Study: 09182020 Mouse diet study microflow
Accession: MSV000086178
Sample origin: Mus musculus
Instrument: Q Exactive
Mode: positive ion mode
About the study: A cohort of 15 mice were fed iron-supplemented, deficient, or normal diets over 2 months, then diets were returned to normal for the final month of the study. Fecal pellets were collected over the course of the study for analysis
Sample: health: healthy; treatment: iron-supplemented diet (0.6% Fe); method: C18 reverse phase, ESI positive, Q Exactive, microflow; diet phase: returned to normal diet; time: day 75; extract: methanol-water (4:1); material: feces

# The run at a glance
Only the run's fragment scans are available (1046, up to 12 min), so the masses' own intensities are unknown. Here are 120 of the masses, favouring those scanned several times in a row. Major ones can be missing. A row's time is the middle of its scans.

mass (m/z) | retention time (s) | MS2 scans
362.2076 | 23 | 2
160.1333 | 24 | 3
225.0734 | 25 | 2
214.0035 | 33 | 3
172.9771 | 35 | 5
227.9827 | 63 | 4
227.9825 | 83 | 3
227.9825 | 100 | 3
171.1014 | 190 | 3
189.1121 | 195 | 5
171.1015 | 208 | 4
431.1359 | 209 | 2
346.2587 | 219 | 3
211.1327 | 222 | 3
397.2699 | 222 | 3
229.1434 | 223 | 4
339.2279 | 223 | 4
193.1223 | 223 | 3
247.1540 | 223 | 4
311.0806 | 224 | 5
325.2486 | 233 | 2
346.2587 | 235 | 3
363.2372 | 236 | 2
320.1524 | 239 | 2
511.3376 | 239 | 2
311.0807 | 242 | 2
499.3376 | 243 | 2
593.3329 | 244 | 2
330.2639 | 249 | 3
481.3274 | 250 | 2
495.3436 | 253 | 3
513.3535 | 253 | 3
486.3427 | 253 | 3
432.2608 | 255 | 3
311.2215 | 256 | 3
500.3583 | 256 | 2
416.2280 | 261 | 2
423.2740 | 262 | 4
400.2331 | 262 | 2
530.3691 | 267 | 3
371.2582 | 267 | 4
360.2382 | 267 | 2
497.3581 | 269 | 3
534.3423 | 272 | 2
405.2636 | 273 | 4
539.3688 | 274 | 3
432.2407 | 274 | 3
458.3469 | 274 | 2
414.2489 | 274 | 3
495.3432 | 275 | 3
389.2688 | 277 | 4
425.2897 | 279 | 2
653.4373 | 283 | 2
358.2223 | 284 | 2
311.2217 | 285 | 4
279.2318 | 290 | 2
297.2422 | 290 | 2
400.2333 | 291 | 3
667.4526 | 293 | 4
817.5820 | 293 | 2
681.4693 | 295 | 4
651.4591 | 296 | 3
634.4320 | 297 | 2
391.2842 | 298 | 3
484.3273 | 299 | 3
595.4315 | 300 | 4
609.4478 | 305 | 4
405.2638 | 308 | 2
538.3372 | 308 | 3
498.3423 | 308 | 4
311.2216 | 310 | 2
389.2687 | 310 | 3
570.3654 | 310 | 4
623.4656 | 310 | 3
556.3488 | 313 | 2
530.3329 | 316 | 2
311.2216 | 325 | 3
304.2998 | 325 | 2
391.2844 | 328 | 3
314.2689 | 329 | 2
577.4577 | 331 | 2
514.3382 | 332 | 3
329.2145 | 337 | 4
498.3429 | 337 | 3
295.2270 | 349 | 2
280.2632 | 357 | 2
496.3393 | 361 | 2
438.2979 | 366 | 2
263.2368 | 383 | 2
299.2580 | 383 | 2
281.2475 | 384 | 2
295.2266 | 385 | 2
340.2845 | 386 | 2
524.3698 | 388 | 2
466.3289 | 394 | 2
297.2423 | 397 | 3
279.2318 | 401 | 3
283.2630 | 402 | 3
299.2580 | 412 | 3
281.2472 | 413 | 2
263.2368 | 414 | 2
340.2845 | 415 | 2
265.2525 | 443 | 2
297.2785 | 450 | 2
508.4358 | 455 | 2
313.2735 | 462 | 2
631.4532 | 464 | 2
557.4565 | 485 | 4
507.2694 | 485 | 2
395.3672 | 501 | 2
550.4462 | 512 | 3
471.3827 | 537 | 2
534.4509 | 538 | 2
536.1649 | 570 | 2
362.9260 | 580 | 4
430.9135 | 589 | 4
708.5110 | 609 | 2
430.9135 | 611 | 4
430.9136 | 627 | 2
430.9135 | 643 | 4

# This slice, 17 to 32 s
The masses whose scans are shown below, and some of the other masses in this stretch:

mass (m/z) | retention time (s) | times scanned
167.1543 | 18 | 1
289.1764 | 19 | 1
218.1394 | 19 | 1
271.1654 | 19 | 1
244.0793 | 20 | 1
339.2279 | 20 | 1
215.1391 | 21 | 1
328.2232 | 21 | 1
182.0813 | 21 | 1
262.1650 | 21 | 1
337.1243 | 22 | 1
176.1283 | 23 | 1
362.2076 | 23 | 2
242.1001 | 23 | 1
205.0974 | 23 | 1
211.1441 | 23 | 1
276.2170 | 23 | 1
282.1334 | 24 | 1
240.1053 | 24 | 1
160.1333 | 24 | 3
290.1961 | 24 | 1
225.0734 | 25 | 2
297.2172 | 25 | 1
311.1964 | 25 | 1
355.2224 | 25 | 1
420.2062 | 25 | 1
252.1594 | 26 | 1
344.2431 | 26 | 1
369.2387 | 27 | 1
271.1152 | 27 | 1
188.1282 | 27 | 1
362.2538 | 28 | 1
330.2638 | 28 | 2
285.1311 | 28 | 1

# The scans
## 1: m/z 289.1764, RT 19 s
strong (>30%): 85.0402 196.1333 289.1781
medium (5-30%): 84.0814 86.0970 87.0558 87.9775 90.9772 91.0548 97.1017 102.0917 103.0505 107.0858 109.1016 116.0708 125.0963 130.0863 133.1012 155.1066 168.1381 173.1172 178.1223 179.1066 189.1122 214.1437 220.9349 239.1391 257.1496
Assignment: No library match. Candidate ion formulas, none certain: C13H25N2O5+ 0.10. Low-mass fragments fit 130.0863 C6H12NO2+, 125.0963 C8H13O+, 116.0708 C5H10NO2+, 109.1016 C8H13+, 107.0858 C8H11+, 103.0505 C3H7N2O2+, 102.0917 C5H12NO+, 97.1017 C7H13+, 91.0548 C7H7+, 87.0558 C3H7N2O+, 86.0970 C5H12N+, 85.0402 C3H5N2O+, 84.0814 C5H10N+.

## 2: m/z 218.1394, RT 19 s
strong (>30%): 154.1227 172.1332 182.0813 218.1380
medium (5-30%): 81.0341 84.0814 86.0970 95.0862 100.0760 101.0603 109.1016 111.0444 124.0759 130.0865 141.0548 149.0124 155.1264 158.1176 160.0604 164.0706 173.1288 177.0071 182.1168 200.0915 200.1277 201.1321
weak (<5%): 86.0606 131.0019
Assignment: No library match. Formula: undetermined. Losses from the precursor: CH2O2 + H2O to 154.1227. Low-mass fragments fit 173.1288 C8H17N2O2+, 158.1176 C8H16NO2+, 154.1227 C9H16NO+, 130.0865 C6H12NO2+, 109.1016 C8H13+, 101.0603 C5H9O2+, 100.0760 C5H10NO+, 95.0862 C7H11+, 86.0970 C5H12N+, 84.0814 C5H10N+.

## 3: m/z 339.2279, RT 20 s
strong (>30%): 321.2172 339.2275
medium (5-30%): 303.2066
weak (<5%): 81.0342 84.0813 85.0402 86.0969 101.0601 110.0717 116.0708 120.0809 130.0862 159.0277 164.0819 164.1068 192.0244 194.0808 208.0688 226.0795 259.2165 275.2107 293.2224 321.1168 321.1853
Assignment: The ion is C18H31N2O4+.
Fragment ions: 81.0342 C5H5O+; 84.0813 C5H10N+; 85.0402 C3H5N2O+; 86.0969 C5H12N+; 116.0708 C5H10NO2+; 303.2066 C18H27N2O2+ (2 H2O lost); 321.2172 C18H29N2O3+ (H2O lost); 339.2275 C18H31N2O4+ precursor

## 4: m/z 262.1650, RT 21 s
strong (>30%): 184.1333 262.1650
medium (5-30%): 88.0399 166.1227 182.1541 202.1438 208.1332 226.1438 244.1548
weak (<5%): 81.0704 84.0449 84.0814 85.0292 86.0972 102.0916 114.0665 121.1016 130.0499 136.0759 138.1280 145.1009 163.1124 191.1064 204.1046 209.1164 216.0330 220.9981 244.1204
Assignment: Ion C12H24NO5+, likely [M+H]+ of C12H23NO5; structure open.
Fragment ions: 88.0399 C3H6NO2+; 138.1280 C9H16N+; 166.1227 C10H16NO+; 182.1541 C11H20NO+ (CH4O4 lost); 184.1333 C10H18NO2+ (C2H6O3 lost); 202.1438 C10H20NO3+ (C2H4O2 lost); 208.1332 C12H18NO2+ (3 H2O lost); 226.1438 C12H20NO3+ (2 H2O lost); 244.1548 C12H22NO4+ (H2O lost); 262.1650 C12H24NO5+ precursor

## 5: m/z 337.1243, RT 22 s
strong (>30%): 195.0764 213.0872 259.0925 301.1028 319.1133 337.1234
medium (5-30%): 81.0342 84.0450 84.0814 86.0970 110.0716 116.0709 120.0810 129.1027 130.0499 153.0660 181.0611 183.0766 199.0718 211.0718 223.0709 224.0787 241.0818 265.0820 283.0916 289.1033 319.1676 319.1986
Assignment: Ion C12H21N2O9+, likely [M+H]+ of C12H20N2O9; structure open.
Fragment ions: 81.0342 C5H5O+; 84.0450 C4H6NO+; 84.0814 C5H10N+; 86.0970 C5H12N+; 116.0709 C5H10NO2+; 120.0810 C8H10N+; 129.1027 C6H13N2O+; 130.0499 C5H8NO3+; 153.0660 C7H9N2O2+; 181.0611 C8H9N2O3+; 183.0766 C8H11N2O3+; 195.0764 C9H11N2O3+; 199.0718 C8H11N2O4+; 211.0718 C9H11N2O4+; 213.0872 C9H13N2O4+; 241.0818 C10H13N2O5+; 259.0925 C10H15N2O6+ (C2H6O3 lost); 265.0820 C12H13N2O5+; 289.1033 C11H17N2O7+ (CH4O2 lost); 337.1234 C12H21N2O9+ precursor
Chance of each structure for C12H20N2O9 [M+H]+: 14% OCC(O)C(O)C(O)c1cnc(C(O)C(O)C(O)C(O)O)cn1 (in silico); 86% none of these

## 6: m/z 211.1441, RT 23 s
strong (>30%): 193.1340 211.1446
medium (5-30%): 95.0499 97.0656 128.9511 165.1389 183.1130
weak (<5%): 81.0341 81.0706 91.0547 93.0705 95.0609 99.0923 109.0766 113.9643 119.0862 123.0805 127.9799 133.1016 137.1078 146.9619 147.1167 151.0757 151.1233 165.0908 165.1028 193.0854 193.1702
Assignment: Ion C11H19N2O2+, likely [M+H]+ of C11H18N2O2; structure open.
Fragment ions: 81.0341 C5H5O+; 81.0706 C6H9+; 91.0547 C7H7+; 93.0705 C7H9+; 95.0499 C6H7O+; 95.0609 C5H7N2+; 97.0656 C6H9O+; 109.0766 C6H9N2+; 119.0862 C9H11+ (C2H8N2O2 lost); 123.0805 C8H11O+ (C3H8N2O lost); 137.1078 C8H13N2+ (C3H6O2 lost); 151.0757 C9H11O2+ (C2H8N2 lost); 151.1233 C9H15N2+ (C2H4O2 lost); 165.0908 C10H13O2+ (CH6N2 lost); 165.1028 C9H13N2O+ (C2H6O lost); 165.1389 C10H17N2+ (CH2O2 lost); 183.1130 C9H15N2O2+ (C2H4 lost); 193.1340 C11H17N2O+ (H2O lost); 211.1446 C11H19N2O2+ precursor
Chance of each structure for C11H18N2O2 [M+H]+: 6% 8-imidazol-1-yloctanoic acid, O=C(O)CCCCCCCn1ccnc1; 5% 8-(1H-imidazol-5-yl)octanoic acid, O=C(O)CCCCCCCc1cnc[nH]1; 89% none of these

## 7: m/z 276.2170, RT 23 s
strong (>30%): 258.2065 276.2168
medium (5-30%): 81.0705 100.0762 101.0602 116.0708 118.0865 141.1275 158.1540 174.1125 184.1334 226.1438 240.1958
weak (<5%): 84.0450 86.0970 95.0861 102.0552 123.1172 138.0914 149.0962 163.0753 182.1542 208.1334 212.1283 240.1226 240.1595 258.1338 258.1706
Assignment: Ion C14H30NO4+, likely [M+H]+ of C14H29NO4; structure open.
Fragment ions: 81.0705 C6H9+; 84.0450 C4H6NO+; 86.0970 C5H12N+; 95.0861 C7H11+; 100.0762 C5H10NO+; 101.0602 C5H9O2+; 102.0552 C4H8NO2+; 116.0708 C5H10NO2+; 118.0865 C5H12NO2+; 123.1172 C9H15+; 138.0914 C8H12NO+; 141.1275 C9H17O+; 149.0962 C10H13O+; 158.1540 C9H20NO+; 174.1125 C8H16NO3+; 182.1542 C11H20NO+; 240.1958 C14H26NO2+ (2 H2O lost); 258.2065 C14H28NO3+ (H2O lost); 276.2168 C14H30NO4+ precursor

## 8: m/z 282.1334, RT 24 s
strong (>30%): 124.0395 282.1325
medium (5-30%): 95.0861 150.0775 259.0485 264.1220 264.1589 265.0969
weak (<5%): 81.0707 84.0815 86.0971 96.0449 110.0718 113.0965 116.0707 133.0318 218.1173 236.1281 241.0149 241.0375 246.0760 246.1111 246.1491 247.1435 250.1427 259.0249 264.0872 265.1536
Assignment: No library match. Candidate ion formulas, none certain: C14H20NO5+ 0.94. If right, neutral C14H19NO5, [M+H]+. If C14H20NO5+: fragment formulas: 236.1281 C13H18NO3+, 150.0775 C5H12NO4+, 124.0395 C6H6NO2+, 95.0861 C7H11+.

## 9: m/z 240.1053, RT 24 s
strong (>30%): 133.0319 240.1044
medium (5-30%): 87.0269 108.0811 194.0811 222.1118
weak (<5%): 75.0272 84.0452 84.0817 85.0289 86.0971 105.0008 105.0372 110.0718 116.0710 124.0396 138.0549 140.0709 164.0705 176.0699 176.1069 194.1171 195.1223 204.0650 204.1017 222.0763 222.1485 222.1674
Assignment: Ion C12H18NO2S+, likely [M+H]+ of C12H17NO2S; structure open. Likely class: Carboxylic acids and derivatives.
Fragment ions: 87.0269 C4H7S+; 108.0811 C7H10N+; 133.0319 C5H9O2S+; 240.1044 C12H18NO2S+ precursor

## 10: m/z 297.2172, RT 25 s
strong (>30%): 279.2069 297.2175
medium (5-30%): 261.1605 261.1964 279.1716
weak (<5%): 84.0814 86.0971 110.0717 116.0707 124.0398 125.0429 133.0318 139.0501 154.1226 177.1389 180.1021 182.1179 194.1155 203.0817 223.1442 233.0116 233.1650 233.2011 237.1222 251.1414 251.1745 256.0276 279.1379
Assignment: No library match. Candidate ion formulas, none certain: C16H29N2O3+ 0.95. If right, neutral C16H28N2O3, [M+H]+. If C16H29N2O3+: fragments: 279.2069 C16H27N2O2+, 261.1964 C16H25N2O+, 233.1650 C14H21N2O+, 223.1442 C12H19N2O2+, 180.1021 C10H14NO2+, 177.1389 C11H17N2+, 139.0501 C6H7N2O2+, 84.0814 C5H10N+. Losses from the precursor: H2O to 279.2069, 2 H2O to 261.1964.

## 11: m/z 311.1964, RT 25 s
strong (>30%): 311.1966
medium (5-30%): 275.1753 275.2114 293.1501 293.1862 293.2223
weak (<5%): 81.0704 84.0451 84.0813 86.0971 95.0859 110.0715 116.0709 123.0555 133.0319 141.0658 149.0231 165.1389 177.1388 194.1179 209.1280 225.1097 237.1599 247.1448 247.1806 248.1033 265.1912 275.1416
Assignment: The ion is C16H27N2O4+.
Fragment ions: 84.0813 C5H10N+; 95.0859 C7H11+; 116.0709 C5H10NO2+; 123.0555 C6H7N2O+; 141.0658 C6H9N2O2+; 165.1389 C10H17N2+; 194.1179 C11H16NO2+; 237.1599 C13H21N2O2+ (C3H6O2 lost); 247.1448 C14H19N2O2+; 247.1806 C15H23N2O+ (CH2O2 + H2O lost); 265.1912 C15H25N2O2+ (CH2O2 lost); 275.1753 C16H23N2O2+ (2 H2O lost); 293.1862 C16H25N2O3+ (H2O lost); 311.1966 C16H27N2O4+ precursor

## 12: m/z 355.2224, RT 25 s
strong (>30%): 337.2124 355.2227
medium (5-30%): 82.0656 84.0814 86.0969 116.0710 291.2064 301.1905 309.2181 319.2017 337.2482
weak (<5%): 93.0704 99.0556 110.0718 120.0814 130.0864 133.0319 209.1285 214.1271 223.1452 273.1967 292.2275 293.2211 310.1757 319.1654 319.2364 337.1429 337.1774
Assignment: The ion is C18H31N2O5+.
Fragment ions: 82.0656 C5H8N+; 84.0814 C5H10N+; 86.0969 C5H12N+; 116.0710 C5H10NO2+; 130.0864 C6H12NO2+; 273.1967 C17H25N2O+; 309.2181 C17H29N2O3+ (CH2O2 lost); 319.2017 C18H27N2O3+ (2 H2O lost); 337.2124 C18H29N2O4+ (H2O lost); 355.2227 C18H31N2O5+ precursor

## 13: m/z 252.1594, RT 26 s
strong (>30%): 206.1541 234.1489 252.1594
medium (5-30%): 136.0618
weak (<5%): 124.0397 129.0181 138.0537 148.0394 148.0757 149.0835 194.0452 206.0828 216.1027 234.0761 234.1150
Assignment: Ion C14H22NO3+, likely [M+H]+ of C14H21NO3; structure open.
Fragment ions: 206.1541 C13H20NO+ (CH2O2 lost); 234.1489 C14H20NO2+ (H2O lost); 252.1594 C14H22NO3+ precursor
Chance of each structure for C14H21NO3 [M+H]+: 10% CC(C)CC(NCCc1ccc(O)cc1)C(=O)O; 6% 8-(5-hydroxy-6-methyl-2-pyridinyl)octanoic acid, Cc1nc(CCCCCCCC(=O)O)ccc1O; 5% 2-[(2-hydroxy-2-phenylethyl)amino]-4-methylpentanoic acid, CC(C)CC(NCC(O)c1ccccc1)C(=O)O; 79% none of these

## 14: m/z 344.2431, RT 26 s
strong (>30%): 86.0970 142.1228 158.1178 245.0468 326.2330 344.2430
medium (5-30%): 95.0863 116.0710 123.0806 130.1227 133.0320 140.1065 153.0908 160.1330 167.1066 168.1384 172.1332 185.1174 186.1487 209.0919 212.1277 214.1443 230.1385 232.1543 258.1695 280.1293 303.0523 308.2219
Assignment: The ion is C18H34NO5+.
Fragment ions: 86.0970 C5H12N+; 95.0863 C7H11+; 116.0710 C5H10NO2+; 123.0806 C8H11O+; 130.1227 C7H16NO+; 140.1065 C8H14NO+; 142.1228 C8H16NO+; 153.0908 C9H13O2+; 158.1178 C8H16NO2+; 160.1330 C8H18NO2+; 167.1066 C10H15O2+; 168.1384 C10H18NO+; 172.1332 C9H18NO2+; 185.1174 C10H17O3+; 186.1487 C10H20NO2+; 212.1277 C11H18NO3+; 214.1443 C11H20NO3+; 230.1385 C11H20NO4+; 232.1543 C11H22NO4+; 308.2219 C18H30NO3+ (2 H2O lost); 326.2330 C18H32NO4+ (H2O lost); 344.2430 C18H34NO5+ precursor

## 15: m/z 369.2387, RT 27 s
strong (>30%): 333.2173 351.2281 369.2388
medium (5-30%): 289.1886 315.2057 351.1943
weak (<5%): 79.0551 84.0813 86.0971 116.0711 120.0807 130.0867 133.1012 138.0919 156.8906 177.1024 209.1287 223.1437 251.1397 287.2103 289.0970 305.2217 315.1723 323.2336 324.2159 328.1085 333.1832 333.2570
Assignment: Ion C19H33N2O5+, likely [M+H]+ of C19H32N2O5; structure open.
Fragment ions: 333.2173 C19H29N2O3+ (2 H2O lost); 351.2281 C19H31N2O4+ (H2O lost); 369.2388 C19H33N2O5+ precursor
Chance of each structure for C19H32N2O5 [M+H]+: 38% O=C(O)CCCCCCC1C(=O)NC(=O)N1CCC(O)C1CCCCC1; 62% none of these

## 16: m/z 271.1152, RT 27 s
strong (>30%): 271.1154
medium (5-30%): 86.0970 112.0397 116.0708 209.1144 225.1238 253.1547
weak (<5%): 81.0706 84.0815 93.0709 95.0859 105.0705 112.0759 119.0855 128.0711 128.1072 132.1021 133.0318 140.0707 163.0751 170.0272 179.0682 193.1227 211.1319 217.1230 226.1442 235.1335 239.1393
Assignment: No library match. Formula: undetermined. Low-mass fragments fit 140.0707 C7H10NO2+, 132.1021 C6H14NO2+, 128.1072 C7H14NO+, 128.0711 C6H10NO2+, 119.0855 C9H11+, 116.0708 C5H10NO2+, 112.0759 C6H10NO+, 112.0397 C5H6NO2+, 105.0705 C8H9+, 95.0859 C7H11+, 86.0970 C5H12N+, 81.0706 C6H9+. Commonly read as 86.0970 (leucine or isoleucine immonium), though other structures fit.

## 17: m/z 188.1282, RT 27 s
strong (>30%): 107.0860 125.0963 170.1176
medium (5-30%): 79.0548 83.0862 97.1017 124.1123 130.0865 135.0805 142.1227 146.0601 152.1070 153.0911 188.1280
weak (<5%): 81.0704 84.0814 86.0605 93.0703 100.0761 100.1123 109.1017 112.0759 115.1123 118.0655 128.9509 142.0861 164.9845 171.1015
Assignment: Tentatively 9-amino-9-oxononanoic acid, NC(=O)CCCCCCCC(=O)O (C9H17NO3, [M+H]+). Likely class: Fatty Acyls.
Fragment ions: 79.0548 C6H7+; 83.0862 C6H11+; 93.0703 C7H9+; 97.1017 C7H13+ (C2H5NO3 lost); 107.0860 C8H11+; 124.1123 C8H14N+ (CH2O2 + H2O lost); 125.0963 C8H13O+ (CH5NO2 lost); 130.0865 C6H12NO2+ (C3H6O lost); 135.0805 C9H11O+ (2 H2O + NH3 lost); 142.1227 C8H16NO+ (CH2O2 lost); 152.1070 C9H14NO+ (2 H2O lost); 153.0911 C9H13O2+ (H2O + NH3 lost); 170.1176 C9H16NO2+ (H2O lost); 188.1280 C9H18NO3+ precursor
Chance of each structure for C9H17NO3 [M+H]+: 52% 9-amino-9-oxononanoic acid, NC(=O)CCCCCCCC(=O)O; 7% 8-amino-7-oxononanoic acid, CC(N)C(=O)CCCCCC(=O)O; 5% 8-amino-2-methyl-8-oxooctanoic acid, CC(CCCCCC(N)=O)C(=O)O; 36% none of these

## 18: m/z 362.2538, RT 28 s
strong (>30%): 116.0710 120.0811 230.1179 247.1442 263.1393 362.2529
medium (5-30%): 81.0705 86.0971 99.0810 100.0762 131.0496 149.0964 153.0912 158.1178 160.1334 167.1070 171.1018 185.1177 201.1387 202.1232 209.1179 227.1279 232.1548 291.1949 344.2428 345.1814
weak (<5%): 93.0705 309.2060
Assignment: Ion formula probably C18H36NO6+. This ion alone may not settle the call.

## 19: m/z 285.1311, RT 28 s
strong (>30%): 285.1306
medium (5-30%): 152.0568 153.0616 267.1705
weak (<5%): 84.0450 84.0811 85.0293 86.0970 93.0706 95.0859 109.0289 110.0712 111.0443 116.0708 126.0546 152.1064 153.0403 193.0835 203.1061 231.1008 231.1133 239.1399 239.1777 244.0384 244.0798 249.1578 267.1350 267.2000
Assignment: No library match. Formula: undetermined. Low-mass fragments fit 116.0708 C5H10NO2+, 110.0712 C5H8N3+, 95.0859 C7H11+, 93.0706 C7H9+, 86.0970 C5H12N+, 84.0811 C5H10N+, 84.0450 C4H6NO+. Commonly read as 86.0970 (leucine or isoleucine immonium), 84.0811 (lysine or pipecolate immonium), though other structures fit.

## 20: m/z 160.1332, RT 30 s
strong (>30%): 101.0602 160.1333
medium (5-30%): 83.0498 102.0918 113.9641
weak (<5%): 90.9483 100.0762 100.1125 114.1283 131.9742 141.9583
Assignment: Ion formula probably C8H18NO2+.
Fragment ions: 83.0498 C5H7O+; 101.0602 C5H9O2+ (C3H9N lost); 102.0918 C5H12NO+ (C3H6O lost); 160.1333 C8H18NO2+ precursor

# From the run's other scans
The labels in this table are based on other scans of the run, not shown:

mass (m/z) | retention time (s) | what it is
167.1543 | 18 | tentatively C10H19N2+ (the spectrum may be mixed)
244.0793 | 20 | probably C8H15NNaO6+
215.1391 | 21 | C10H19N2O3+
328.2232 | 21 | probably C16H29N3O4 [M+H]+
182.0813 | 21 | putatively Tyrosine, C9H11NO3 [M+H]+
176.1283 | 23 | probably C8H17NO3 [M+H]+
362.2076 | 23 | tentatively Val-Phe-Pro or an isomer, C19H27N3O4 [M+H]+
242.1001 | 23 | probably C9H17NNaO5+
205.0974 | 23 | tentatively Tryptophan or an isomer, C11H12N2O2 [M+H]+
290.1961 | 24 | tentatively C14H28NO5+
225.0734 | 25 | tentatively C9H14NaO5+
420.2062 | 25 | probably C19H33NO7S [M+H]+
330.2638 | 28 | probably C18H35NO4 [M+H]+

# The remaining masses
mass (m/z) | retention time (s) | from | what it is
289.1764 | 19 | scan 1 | unassigned
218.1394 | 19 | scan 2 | unassigned
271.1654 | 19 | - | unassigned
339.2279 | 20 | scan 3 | C18H31N2O4+
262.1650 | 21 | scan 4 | probably C12H23NO5 [M+H]+
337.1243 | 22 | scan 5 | probably C12H20N2O9 [M+H]+
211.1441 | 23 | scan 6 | probably C11H18N2O2 [M+H]+
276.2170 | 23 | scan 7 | probably C14H29NO4 [M+H]+
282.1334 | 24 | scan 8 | unassigned
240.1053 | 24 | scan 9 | probably C12H17NO2S [M+H]+
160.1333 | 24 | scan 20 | tentatively C8H18NO2+
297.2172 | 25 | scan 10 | unassigned
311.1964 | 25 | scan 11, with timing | probably [M+H-NH3]+ of the molecule that gives 328.2232 (C16H29N3O4)
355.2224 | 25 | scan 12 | C18H31N2O5+
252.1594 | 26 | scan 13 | probably C14H21NO3 [M+H]+
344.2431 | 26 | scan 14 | C18H34NO5+
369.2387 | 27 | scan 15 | probably C19H32N2O5 [M+H]+
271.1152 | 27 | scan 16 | unassigned
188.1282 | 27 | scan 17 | tentatively 9-amino-9-oxononanoic acid, C9H17NO3 [M+H]+
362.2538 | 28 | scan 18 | tentatively C18H36NO6+
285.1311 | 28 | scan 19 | unassigned

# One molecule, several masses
- At 21 s, 2 masses probably come from one molecule, C16H29N3O4: 328.2232 [M+H]+ and 311.1964 [M+H-NH3]+.